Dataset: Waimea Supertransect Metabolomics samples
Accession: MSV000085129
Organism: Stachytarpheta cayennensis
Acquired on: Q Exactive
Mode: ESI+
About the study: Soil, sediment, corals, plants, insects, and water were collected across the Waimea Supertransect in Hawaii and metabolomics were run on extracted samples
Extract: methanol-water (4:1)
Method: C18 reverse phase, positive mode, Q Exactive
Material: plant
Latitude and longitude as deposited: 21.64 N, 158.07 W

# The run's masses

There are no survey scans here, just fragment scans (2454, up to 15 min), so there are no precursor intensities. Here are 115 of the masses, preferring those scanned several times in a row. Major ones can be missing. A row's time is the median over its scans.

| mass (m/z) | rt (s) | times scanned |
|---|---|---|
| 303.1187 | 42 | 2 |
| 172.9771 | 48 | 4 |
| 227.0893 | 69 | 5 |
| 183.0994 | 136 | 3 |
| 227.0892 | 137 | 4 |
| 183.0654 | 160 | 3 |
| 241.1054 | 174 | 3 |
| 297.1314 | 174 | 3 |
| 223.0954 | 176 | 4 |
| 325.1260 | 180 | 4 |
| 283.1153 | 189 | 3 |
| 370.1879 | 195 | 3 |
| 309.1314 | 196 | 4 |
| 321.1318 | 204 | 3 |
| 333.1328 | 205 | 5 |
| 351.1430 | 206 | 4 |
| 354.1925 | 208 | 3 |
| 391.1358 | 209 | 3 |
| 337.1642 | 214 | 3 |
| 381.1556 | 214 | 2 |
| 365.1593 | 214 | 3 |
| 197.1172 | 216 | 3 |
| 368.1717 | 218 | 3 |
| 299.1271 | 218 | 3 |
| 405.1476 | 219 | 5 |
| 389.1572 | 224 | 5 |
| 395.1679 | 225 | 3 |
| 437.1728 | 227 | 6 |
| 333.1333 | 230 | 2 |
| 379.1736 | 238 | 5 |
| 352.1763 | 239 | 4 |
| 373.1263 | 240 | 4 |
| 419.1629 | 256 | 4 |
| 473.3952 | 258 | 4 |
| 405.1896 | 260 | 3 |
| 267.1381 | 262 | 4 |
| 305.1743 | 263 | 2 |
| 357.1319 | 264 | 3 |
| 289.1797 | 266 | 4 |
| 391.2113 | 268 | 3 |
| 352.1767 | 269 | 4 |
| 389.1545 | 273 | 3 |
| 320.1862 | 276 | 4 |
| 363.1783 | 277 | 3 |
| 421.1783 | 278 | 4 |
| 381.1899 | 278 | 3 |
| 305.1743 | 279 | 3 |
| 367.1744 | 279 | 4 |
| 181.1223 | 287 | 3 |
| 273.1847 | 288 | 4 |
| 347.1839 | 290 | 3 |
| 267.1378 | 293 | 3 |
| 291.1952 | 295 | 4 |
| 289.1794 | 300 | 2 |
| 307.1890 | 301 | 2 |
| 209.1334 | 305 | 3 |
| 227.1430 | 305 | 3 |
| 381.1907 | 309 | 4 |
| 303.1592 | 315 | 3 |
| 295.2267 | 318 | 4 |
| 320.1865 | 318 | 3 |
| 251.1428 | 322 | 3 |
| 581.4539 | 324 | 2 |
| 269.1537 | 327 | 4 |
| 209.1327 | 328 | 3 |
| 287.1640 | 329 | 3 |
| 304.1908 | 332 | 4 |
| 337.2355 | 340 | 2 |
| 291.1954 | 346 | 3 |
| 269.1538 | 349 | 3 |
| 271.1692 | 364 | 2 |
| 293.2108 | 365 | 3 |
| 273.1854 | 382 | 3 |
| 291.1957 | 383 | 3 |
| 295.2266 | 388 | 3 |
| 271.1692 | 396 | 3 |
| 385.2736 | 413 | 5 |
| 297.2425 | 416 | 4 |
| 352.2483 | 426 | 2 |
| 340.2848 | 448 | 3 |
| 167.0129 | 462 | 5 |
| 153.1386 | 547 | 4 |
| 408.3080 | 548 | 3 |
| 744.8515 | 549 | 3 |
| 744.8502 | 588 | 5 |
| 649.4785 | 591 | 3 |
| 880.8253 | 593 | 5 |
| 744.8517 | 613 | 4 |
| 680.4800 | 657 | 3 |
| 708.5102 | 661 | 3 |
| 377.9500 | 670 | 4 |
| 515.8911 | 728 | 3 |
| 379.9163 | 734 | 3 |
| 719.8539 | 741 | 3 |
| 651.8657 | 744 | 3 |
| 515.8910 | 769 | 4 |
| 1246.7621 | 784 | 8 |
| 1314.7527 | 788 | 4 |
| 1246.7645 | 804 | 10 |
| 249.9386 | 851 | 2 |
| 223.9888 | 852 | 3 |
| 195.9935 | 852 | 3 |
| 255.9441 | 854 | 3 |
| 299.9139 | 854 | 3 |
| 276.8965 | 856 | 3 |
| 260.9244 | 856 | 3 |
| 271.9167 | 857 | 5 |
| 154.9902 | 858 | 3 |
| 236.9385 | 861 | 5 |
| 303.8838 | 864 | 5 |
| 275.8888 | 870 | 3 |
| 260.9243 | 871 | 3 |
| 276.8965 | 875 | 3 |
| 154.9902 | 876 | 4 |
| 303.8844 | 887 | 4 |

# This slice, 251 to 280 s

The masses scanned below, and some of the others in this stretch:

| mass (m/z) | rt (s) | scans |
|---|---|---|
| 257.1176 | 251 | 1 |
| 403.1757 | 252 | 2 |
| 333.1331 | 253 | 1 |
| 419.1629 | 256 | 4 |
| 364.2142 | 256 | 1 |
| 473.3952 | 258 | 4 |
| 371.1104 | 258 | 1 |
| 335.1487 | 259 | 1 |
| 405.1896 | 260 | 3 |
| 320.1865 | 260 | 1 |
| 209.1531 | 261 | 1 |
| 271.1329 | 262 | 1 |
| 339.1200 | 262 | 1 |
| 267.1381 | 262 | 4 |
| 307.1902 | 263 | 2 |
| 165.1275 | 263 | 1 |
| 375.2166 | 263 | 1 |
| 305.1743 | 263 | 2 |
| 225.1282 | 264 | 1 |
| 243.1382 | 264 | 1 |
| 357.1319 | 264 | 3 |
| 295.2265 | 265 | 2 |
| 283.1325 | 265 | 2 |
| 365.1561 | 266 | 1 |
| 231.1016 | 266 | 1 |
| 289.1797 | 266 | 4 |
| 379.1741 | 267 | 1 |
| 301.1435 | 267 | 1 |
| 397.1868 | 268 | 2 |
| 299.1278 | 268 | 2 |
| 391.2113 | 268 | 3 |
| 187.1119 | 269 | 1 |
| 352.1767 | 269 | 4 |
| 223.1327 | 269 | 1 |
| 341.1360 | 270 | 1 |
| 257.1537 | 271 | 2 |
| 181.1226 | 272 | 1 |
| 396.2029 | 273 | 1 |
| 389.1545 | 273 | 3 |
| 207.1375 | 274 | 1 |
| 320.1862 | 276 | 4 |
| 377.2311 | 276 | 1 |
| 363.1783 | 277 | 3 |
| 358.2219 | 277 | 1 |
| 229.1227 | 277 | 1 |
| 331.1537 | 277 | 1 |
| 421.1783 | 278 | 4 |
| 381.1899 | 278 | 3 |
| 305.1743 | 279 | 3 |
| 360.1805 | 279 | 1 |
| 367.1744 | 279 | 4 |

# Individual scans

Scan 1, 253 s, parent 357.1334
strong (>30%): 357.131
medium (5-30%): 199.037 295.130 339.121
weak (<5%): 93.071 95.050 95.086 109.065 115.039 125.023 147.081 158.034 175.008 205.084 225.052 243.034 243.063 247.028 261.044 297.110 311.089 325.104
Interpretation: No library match. No confident formula. Small ions: 125.023 C6H5O3+, 115.039 C5H7O3+, 109.065 C7H9O+, 95.086 C7H11+, 95.050 C6H7O+, 93.071 C7H9+.

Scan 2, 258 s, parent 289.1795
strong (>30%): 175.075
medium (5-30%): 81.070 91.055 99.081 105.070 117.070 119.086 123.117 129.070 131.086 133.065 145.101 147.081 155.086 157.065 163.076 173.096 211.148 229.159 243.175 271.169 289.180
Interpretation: Ion formula C18H25O3+; adduct and structure open.
Assigned peaks: 81.070 C6H9+; 91.055 C7H7+; 99.081 C6H11O+; 105.070 C8H9+; 117.070 C9H9+; 119.086 C9H11+; 123.117 C9H15+; 129.070 C10H9+; 131.086 C10H11+; 133.065 C9H9O+; 145.101 C11H13+; 147.081 C10H11O+; 155.086 C12H11+; 157.065 C11H9O+; 163.076 C10H11O2+; 173.096 C12H13O+; 175.075 C11H11O2+; 211.148 C16H19+ loss of C2H6O3; 229.159 C16H21O+ loss of C2H4O2; 243.175 C17H23O+ loss of CH2O2; 271.169 C18H23O2+ loss of H2O; 289.180 C18H25O3+ (precursor)

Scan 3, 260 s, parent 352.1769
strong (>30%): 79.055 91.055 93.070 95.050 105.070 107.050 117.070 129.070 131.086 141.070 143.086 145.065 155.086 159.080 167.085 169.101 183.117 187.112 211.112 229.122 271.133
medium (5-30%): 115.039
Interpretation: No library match. Ranked ion formulas (unconfirmed): C18H26NO6+, score 0.38. Small ions: 169.101 C13H13+, 155.086 C12H11+, 143.086 C11H11+, 141.070 C11H9+, 131.086 C10H11+, 129.070 C10H9+, 117.070 C9H9+, 115.039 C5H7O3+, 107.050 C7H7O+, 105.070 C8H9+, 95.050 C6H7O+, 93.070 C7H9+, 91.055 C7H7+, 79.055 C6H7+. Possible markers: 91.055 (benzyl or tropylium).

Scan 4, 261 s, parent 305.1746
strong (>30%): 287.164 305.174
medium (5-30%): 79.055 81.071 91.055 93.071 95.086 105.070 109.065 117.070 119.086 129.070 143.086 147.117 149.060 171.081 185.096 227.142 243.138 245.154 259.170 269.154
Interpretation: Ion formula C18H25O4+; adduct and structure open.
Assigned peaks: 79.055 C6H7+; 81.071 C6H9+; 91.055 C7H7+; 93.071 C7H9+; 95.086 C7H11+; 105.070 C8H9+; 109.065 C7H9O+; 117.070 C9H9+; 119.086 C9H11+; 129.070 C10H9+; 143.086 C11H11+; 147.117 C11H15+; 149.060 C9H9O2+; 171.081 C12H11O+; 243.138 C16H19O2+ loss of C2H6O2; 245.154 C16H21O2+ loss of C2H4O2; 259.170 C17H23O2+ loss of CH2O2; 269.154 C18H21O2+ loss of 2 H2O; 287.164 C18H23O3+ loss of H2O; 305.174 C18H25O4+ (precursor)

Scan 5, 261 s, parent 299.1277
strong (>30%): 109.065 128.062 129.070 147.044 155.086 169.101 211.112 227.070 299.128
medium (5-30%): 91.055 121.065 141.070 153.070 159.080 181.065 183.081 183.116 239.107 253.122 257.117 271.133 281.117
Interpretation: Ion formula C18H19O4+; adduct and structure open.
Assigned peaks: 91.055 C7H7+; 109.065 C7H9O+; 121.065 C8H9O+; 128.062 C10H8+•; 129.070 C10H9+; 141.070 C11H9+; 147.044 C9H7O2+; 153.070 C12H9+; 155.086 C12H11+; 159.080 C11H11O+; 169.101 C13H13+; 181.065 C13H9O+; 183.081 C13H11O+; 183.116 C14H15+; 211.112 C15H15O+ loss of C3H4O3; 227.070 C14H11O3+ loss of C4H8O; 239.107 C16H15O2+ loss of C2H4O2; 253.122 C17H17O2+ loss of CH2O2; 257.117 C16H17O3+ loss of C2H2O; 271.133 C17H19O3+ loss of CO; 281.117 C18H17O3+ loss of H2O; 299.128 C18H19O4+ (precursor)

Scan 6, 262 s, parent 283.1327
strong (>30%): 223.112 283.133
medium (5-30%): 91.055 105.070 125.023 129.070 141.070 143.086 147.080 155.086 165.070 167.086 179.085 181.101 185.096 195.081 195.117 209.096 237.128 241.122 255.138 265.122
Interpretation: Ion formula C18H19O3+; adduct and structure open.
Assigned peaks: 91.055 C7H7+; 105.070 C8H9+; 125.023 C6H5O3+; 129.070 C10H9+; 141.070 C11H9+; 143.086 C11H11+; 147.080 C10H11O+; 155.086 C12H11+; 165.070 C13H9+; 167.086 C13H11+; 179.085 C14H11+; 181.101 C14H13+; 185.096 C13H13O+ loss of C5H6O2; 195.081 C14H11O+ loss of C4H8O2; 195.117 C15H15+ loss of C3H4O3; 209.096 C15H13O+ loss of C3H6O2; 223.112 C16H15O+ loss of C2H4O2; 237.128 C17H17O+ loss of CH2O2; 241.122 C16H17O2+ loss of C2H2O; 255.138 C17H19O2+ loss of CO; 265.122 C18H17O2+ loss of H2O; 283.133 C18H19O3+ (precursor)

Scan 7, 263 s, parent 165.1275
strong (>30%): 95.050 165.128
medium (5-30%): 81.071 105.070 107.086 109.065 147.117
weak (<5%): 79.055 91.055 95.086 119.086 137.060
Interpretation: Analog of Cashmeran (CC1C(C)(C)C2=C(C(=O)CCC2)C1(C)C); mass difference -42.0470, -C3H6. Formula C11H16O, [M+H]+. The scaffold is a hypothesis.
Assigned peaks: 79.055 C6H7+ loss of C5H10O; 81.071 C6H9+ loss of C5H8O; 91.055 C7H7+ loss of C4H10O; 95.050 C6H7O+ loss of C5H10; 95.086 C7H11+ loss of C4H6O; 105.070 C8H9+ loss of C3H8O; 107.086 C8H11+ loss of C3H6O; 109.065 C7H9O+ loss of C4H8; 119.086 C9H11+ loss of C2H6O; 147.117 C11H15+ loss of H2O; 165.128 C11H17O+ (precursor)

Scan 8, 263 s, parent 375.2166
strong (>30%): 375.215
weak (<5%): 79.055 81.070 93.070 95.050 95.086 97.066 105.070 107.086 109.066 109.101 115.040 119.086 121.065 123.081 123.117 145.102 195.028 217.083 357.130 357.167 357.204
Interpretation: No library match. No confident formula. Small ions: 145.102 C11H13+, 123.117 C9H15+, 123.081 C8H11O+, 121.065 C8H9O+, 119.086 C9H11+, 115.040 C5H7O3+, 109.101 C8H13+, 109.066 C7H9O+, 107.086 C8H11+, 105.070 C8H9+, 97.066 C6H9O+, 95.086 C7H11+, 95.050 C6H7O+, 93.070 C7H9+, 81.070 C6H9+, 79.055 C6H7+.

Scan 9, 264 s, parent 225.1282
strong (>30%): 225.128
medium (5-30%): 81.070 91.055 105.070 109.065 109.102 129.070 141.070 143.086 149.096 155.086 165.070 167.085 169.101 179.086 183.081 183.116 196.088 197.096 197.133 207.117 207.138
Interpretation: Ion formula C16H17O+; adduct and structure open.
Assigned peaks: 81.070 C6H9+; 91.055 C7H7+; 105.070 C8H9+; 109.065 C7H9O+; 109.102 C8H13+; 129.070 C10H9+ loss of C6H8O; 141.070 C11H9+ loss of C5H8O; 143.086 C11H11+ loss of C5H6O; 149.096 C10H13O+ loss of C6H4; 155.086 C12H11+ loss of C4H6O; 165.070 C13H9+ loss of C3H8O; 167.085 C13H11+ loss of C3H6O; 169.101 C13H13+ loss of C3H4O; 179.086 C14H11+ loss of C2H6O; 183.081 C13H11O+ loss of C3H6; 183.116 C14H15+ loss of C2H2O; 196.088 C14H12O+•; 197.096 C14H13O+ loss of C2H4; 197.133 C15H17+ loss of CO; 207.117 C16H15+ loss of H2O; 225.128 C16H17O+ (precursor)

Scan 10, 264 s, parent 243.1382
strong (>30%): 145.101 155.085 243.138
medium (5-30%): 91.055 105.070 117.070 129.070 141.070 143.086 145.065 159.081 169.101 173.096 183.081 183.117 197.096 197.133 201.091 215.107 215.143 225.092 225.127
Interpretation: Ion formula C16H19O2+; adduct and structure open.
Assigned peaks: 91.055 C7H7+; 105.070 C8H9+; 117.070 C9H9+; 129.070 C10H9+; 141.070 C11H9+; 143.086 C11H11+; 145.065 C10H9O+ loss of C6H10O; 145.101 C11H13+ loss of C5H6O2; 155.085 C12H11+ loss of C4H8O2; 159.081 C11H11O+ loss of C5H8O; 169.101 C13H13+ loss of C3H6O2; 173.096 C12H13O+ loss of C4H6O; 183.081 C13H11O+ loss of C3H8O; 183.117 C14H15+ loss of C2H4O2; 197.096 C14H13O+ loss of C2H6O; 197.133 C15H17+ loss of CH2O2; 201.091 C13H13O2+ loss of C3H6; 215.107 C14H15O2+ loss of C2H4; 215.143 C15H19O+ loss of CO; 225.127 C16H17O+ loss of H2O; 243.138 C16H19O2+ (precursor)

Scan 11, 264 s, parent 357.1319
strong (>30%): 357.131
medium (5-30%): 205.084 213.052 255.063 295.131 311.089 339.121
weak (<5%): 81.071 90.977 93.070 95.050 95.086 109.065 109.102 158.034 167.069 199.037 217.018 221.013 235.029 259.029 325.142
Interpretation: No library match. No confident formula. Neutral losses: H2O to 339.121. Small ions: 109.102 C8H13+, 109.065 C7H9O+, 95.086 C7H11+, 95.050 C6H7O+, 93.070 C7H9+, 81.071 C6H9+.

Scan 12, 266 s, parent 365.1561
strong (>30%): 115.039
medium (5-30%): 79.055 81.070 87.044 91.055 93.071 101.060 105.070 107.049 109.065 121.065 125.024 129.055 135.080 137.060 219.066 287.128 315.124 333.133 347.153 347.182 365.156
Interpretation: Ion formula probably C17H26NaO7+. This ion alone may not settle the call.
Assigned peaks: 79.055 C6H7+; 81.070 C6H9+; 87.044 C4H7O2+; 91.055 C7H7+; 93.071 C7H9+; 101.060 C5H9O2+; 105.070 C8H9+; 107.049 C7H7O+; 109.065 C7H9O+; 115.039 C5H7O3+; 121.065 C8H9O+; 125.024 C6H5O3+; 129.055 C6H9O3+; 135.080 C9H11O+; 137.060 C8H9O2+; 287.128 C17H19O4+; 365.156 C17H26NaO7+ (precursor)

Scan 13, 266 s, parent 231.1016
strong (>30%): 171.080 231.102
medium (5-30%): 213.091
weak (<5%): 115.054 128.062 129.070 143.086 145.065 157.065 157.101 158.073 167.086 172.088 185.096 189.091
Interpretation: Ion formula C14H15O3+; adduct and structure open.
Assigned peaks: 129.070 C10H9+; 143.086 C11H11+ loss of C3H4O3; 145.065 C10H9O+ loss of C4H6O2; 171.080 C12H11O+ loss of C2H4O2; 172.088 C12H12O+•; 185.096 C13H13O+ loss of CH2O2; 189.091 C12H13O2+ loss of C2H2O; 213.091 C14H13O2+ loss of H2O; 231.102 C14H15O3+ (precursor)

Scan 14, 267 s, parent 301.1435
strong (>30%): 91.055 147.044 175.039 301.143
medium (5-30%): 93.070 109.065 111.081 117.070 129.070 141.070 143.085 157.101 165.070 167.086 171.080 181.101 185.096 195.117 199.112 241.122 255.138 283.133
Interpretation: Ion formula C18H21O4+; adduct and structure open.
Assigned peaks: 91.055 C7H7+; 93.070 C7H9+; 109.065 C7H9O+; 111.081 C7H11O+; 117.070 C9H9+; 129.070 C10H9+; 141.070 C11H9+; 143.085 C11H11+; 147.044 C9H7O2+; 157.101 C12H13+; 165.070 C13H9+; 167.086 C13H11+; 171.080 C12H11O+; 175.039 C10H7O3+; 181.101 C14H13+; 185.096 C13H13O+; 195.117 C15H15+; 199.112 C14H15O+; 241.122 C16H17O2+ loss of C2H4O2; 255.138 C17H19O2+ loss of CH2O2; 283.133 C18H19O3+ loss of H2O; 301.143 C18H21O4+ (precursor)

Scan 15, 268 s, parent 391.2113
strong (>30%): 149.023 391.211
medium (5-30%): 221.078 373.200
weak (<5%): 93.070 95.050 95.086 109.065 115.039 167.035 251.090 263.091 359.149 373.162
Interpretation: Ion formula C22H31O6+; adduct and structure open.
Assigned peaks: 149.023 C8H5O3+; 167.035 C8H7O4+; 373.200 C22H29O5+ loss of H2O; 391.211 C22H31O6+ (precursor)

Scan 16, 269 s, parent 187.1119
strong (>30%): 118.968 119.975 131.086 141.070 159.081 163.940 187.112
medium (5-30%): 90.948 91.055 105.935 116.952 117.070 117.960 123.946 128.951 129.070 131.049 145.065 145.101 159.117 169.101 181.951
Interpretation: Ion formula C13H15O+; adduct and structure open. May be an in-source fragment.

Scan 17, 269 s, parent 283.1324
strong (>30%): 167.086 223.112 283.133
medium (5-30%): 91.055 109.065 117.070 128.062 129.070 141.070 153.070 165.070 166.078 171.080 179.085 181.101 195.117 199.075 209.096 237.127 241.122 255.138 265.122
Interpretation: Ion formula C18H19O3+; adduct and structure open.
Assigned peaks: 91.055 C7H7+; 109.065 C7H9O+; 117.070 C9H9+; 128.062 C10H8+•; 129.070 C10H9+; 141.070 C11H9+; 153.070 C12H9+; 165.070 C13H9+; 166.078 C13H10+•; 167.086 C13H11+; 171.080 C12H11O+; 179.085 C14H11+; 181.101 C14H13+; 195.117 C15H15+ loss of C3H4O3; 199.075 C13H11O2+ loss of C5H8O; 209.096 C15H13O+ loss of C3H6O2; 223.112 C16H15O+ loss of C2H4O2; 237.127 C17H17O+ loss of CH2O2; 241.122 C16H17O2+ loss of C2H2O; 255.138 C17H19O2+ loss of CO; 265.122 C18H17O2+ loss of H2O; 283.133 C18H19O3+ (precursor)

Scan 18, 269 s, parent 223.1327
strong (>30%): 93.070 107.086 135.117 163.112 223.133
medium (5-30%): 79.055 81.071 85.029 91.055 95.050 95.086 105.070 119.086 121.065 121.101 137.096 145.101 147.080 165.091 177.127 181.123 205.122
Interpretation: Ion C13H19O3+, likely [M+H]+ of C13H18O3; structure open.
Assigned peaks: 79.055 C6H7+; 81.071 C6H9+; 85.029 C4H5O2+; 91.055 C7H7+; 93.070 C7H9+; 95.050 C6H7O+; 95.086 C7H11+; 105.070 C8H9+; 107.086 C8H11+; 119.086 C9H11+; 121.065 C8H9O+; 121.101 C9H13+; 135.117 C10H15+ loss of C3H4O3; 137.096 C9H13O+ loss of C4H6O2; 145.101 C11H13+ loss of C2H6O3; 147.080 C10H11O+ loss of C3H8O2; 163.112 C11H15O+ loss of C2H4O2; 165.091 C10H13O2+ loss of C3H6O; 177.127 C12H17O+ loss of CH2O2; 181.123 C11H17O2+ loss of C2H2O; 205.122 C13H17O2+ loss of H2O; 223.133 C13H19O3+ (precursor)

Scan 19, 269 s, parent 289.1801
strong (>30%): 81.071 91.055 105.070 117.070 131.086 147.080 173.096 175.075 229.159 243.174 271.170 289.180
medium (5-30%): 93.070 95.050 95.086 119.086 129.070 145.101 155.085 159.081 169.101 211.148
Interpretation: Ion formula C18H25O3+; adduct and structure open.
Assigned peaks: 81.071 C6H9+; 91.055 C7H7+; 93.070 C7H9+; 95.050 C6H7O+; 95.086 C7H11+; 105.070 C8H9+; 117.070 C9H9+; 119.086 C9H11+; 129.070 C10H9+; 131.086 C10H11+; 145.101 C11H13+; 147.080 C10H11O+; 155.085 C12H11+; 159.081 C11H11O+; 169.101 C13H13+; 173.096 C12H13O+; 175.075 C11H11O2+; 211.148 C16H19+ loss of C2H6O3; 229.159 C16H21O+ loss of C2H4O2; 243.174 C17H23O+ loss of CH2O2; 271.170 C18H23O2+ loss of H2O; 289.180 C18H25O3+ (precursor)

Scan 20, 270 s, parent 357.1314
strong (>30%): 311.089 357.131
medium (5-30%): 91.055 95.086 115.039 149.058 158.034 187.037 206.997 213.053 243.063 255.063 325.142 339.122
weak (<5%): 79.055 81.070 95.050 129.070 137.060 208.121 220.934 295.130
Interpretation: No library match. Ranked ion formulas (unconfirmed): C18H22NaO6+, score 0.36. Neutral losses: H2O to 339.122, C2H6O to 311.089. Small ions: 129.070 C10H9+, 115.039 C5H7O3+, 95.086 C7H11+, 95.050 C6H7O+, 91.055 C7H7+, 81.070 C6H9+, 79.055 C6H7+. Possible markers: 91.055 (benzyl or tropylium).

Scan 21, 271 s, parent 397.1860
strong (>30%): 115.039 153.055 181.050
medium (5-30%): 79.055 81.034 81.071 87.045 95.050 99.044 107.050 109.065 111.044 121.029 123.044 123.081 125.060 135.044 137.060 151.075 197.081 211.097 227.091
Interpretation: Ion C20H29O8+, likely [M+H]+ of C20H28O8; structure open.
Assigned peaks: 79.055 C6H7+; 81.034 C5H5O+; 81.071 C6H9+; 87.045 C4H7O2+; 95.050 C6H7O+; 99.044 C5H7O2+; 107.050 C7H7O+; 109.065 C7H9O+; 111.044 C6H7O2+; 115.039 C5H7O3+; 121.029 C7H5O2+; 123.044 C7H7O2+; 123.081 C8H11O+; 125.060 C7H9O2+; 135.044 C8H7O2+; 137.060 C8H9O2+; 151.075 C9H11O2+; 153.055 C8H9O3+; 181.050 C9H9O4+; 197.081 C10H13O4+; 211.097 C11H15O4+

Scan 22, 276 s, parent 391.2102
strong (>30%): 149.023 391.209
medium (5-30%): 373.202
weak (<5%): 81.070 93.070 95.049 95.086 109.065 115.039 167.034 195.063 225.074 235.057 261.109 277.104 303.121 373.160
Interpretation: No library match. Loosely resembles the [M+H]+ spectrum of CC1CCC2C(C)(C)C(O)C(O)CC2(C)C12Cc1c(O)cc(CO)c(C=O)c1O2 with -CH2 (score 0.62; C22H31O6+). Ranked ion formulas (unconfirmed): C22H31O6+, score 0.73. Assuming C22H31O6+: fragments: 373.202 C22H29O5+, 167.034 C8H7O4+, 149.023 C8H5O3+, 109.065 C7H9O+. Neutral losses: H2O to 373.202.

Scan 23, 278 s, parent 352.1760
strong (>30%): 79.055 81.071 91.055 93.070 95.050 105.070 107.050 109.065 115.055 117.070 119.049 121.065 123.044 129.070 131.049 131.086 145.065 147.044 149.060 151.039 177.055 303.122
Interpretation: Ion formula probably C18H26NO6+. This ion alone may not settle the call.
Assigned peaks: 79.055 C6H7+; 81.071 C6H9+; 91.055 C7H7+; 93.070 C7H9+; 95.050 C6H7O+; 105.070 C8H9+; 107.050 C7H7O+; 109.065 C7H9O+; 115.055 C9H7+; 117.070 C9H9+; 119.049 C8H7O+; 121.065 C8H9O+; 123.044 C7H7O2+; 129.070 C10H9+; 131.049 C9H7O+; 131.086 C10H11+; 145.065 C10H9O+; 147.044 C9H7O2+; 149.060 C9H9O2+; 151.039 C8H7O3+; 177.055 C10H9O3+

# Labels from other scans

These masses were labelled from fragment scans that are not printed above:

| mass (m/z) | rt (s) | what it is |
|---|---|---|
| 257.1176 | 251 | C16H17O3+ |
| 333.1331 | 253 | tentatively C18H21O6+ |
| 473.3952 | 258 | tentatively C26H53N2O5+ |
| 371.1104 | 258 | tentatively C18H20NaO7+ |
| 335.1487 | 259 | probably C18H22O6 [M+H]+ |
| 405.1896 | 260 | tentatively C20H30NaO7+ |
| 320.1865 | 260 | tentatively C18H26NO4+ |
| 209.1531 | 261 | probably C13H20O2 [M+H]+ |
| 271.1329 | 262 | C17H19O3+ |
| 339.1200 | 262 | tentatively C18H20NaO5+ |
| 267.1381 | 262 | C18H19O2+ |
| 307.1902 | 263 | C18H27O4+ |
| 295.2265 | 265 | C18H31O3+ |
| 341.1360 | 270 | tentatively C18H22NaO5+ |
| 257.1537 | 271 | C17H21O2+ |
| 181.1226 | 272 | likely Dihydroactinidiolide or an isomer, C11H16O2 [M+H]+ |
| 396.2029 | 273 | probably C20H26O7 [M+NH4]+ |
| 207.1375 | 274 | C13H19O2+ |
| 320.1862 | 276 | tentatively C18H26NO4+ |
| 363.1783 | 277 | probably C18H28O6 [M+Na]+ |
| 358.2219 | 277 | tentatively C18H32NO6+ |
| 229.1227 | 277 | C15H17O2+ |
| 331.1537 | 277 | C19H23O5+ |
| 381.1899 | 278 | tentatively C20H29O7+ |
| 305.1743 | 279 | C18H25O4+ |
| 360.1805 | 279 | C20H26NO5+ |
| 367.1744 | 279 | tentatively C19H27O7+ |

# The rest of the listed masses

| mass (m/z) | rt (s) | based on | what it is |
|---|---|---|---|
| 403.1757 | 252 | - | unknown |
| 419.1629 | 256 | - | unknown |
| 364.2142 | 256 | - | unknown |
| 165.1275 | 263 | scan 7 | probably C11H16O [M+H]+ |
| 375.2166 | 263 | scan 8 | unknown |
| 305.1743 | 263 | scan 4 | C18H25O4+ |
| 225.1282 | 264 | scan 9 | C16H17O+ |
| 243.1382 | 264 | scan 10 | C16H19O2+ |
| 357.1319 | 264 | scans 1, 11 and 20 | unknown |
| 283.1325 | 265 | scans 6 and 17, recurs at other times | C18H19O3+ (perhaps background, or a peak's tail) |
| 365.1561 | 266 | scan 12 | tentatively C17H26NaO7+ |
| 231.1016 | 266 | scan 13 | C14H15O3+ |
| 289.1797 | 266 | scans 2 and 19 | C18H25O3+ |
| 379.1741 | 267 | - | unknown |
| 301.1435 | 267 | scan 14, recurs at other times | C18H21O4+ (perhaps background, or a peak's tail) |
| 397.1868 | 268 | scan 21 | probably C20H28O8 [M+H]+ |
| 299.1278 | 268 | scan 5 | C18H19O4+ |
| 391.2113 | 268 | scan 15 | C22H31O6+ |
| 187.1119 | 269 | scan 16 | probably C13H15O+ |
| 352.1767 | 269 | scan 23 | tentatively C18H26NO6+ |
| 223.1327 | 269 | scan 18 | probably C13H18O3 [M+H]+ |
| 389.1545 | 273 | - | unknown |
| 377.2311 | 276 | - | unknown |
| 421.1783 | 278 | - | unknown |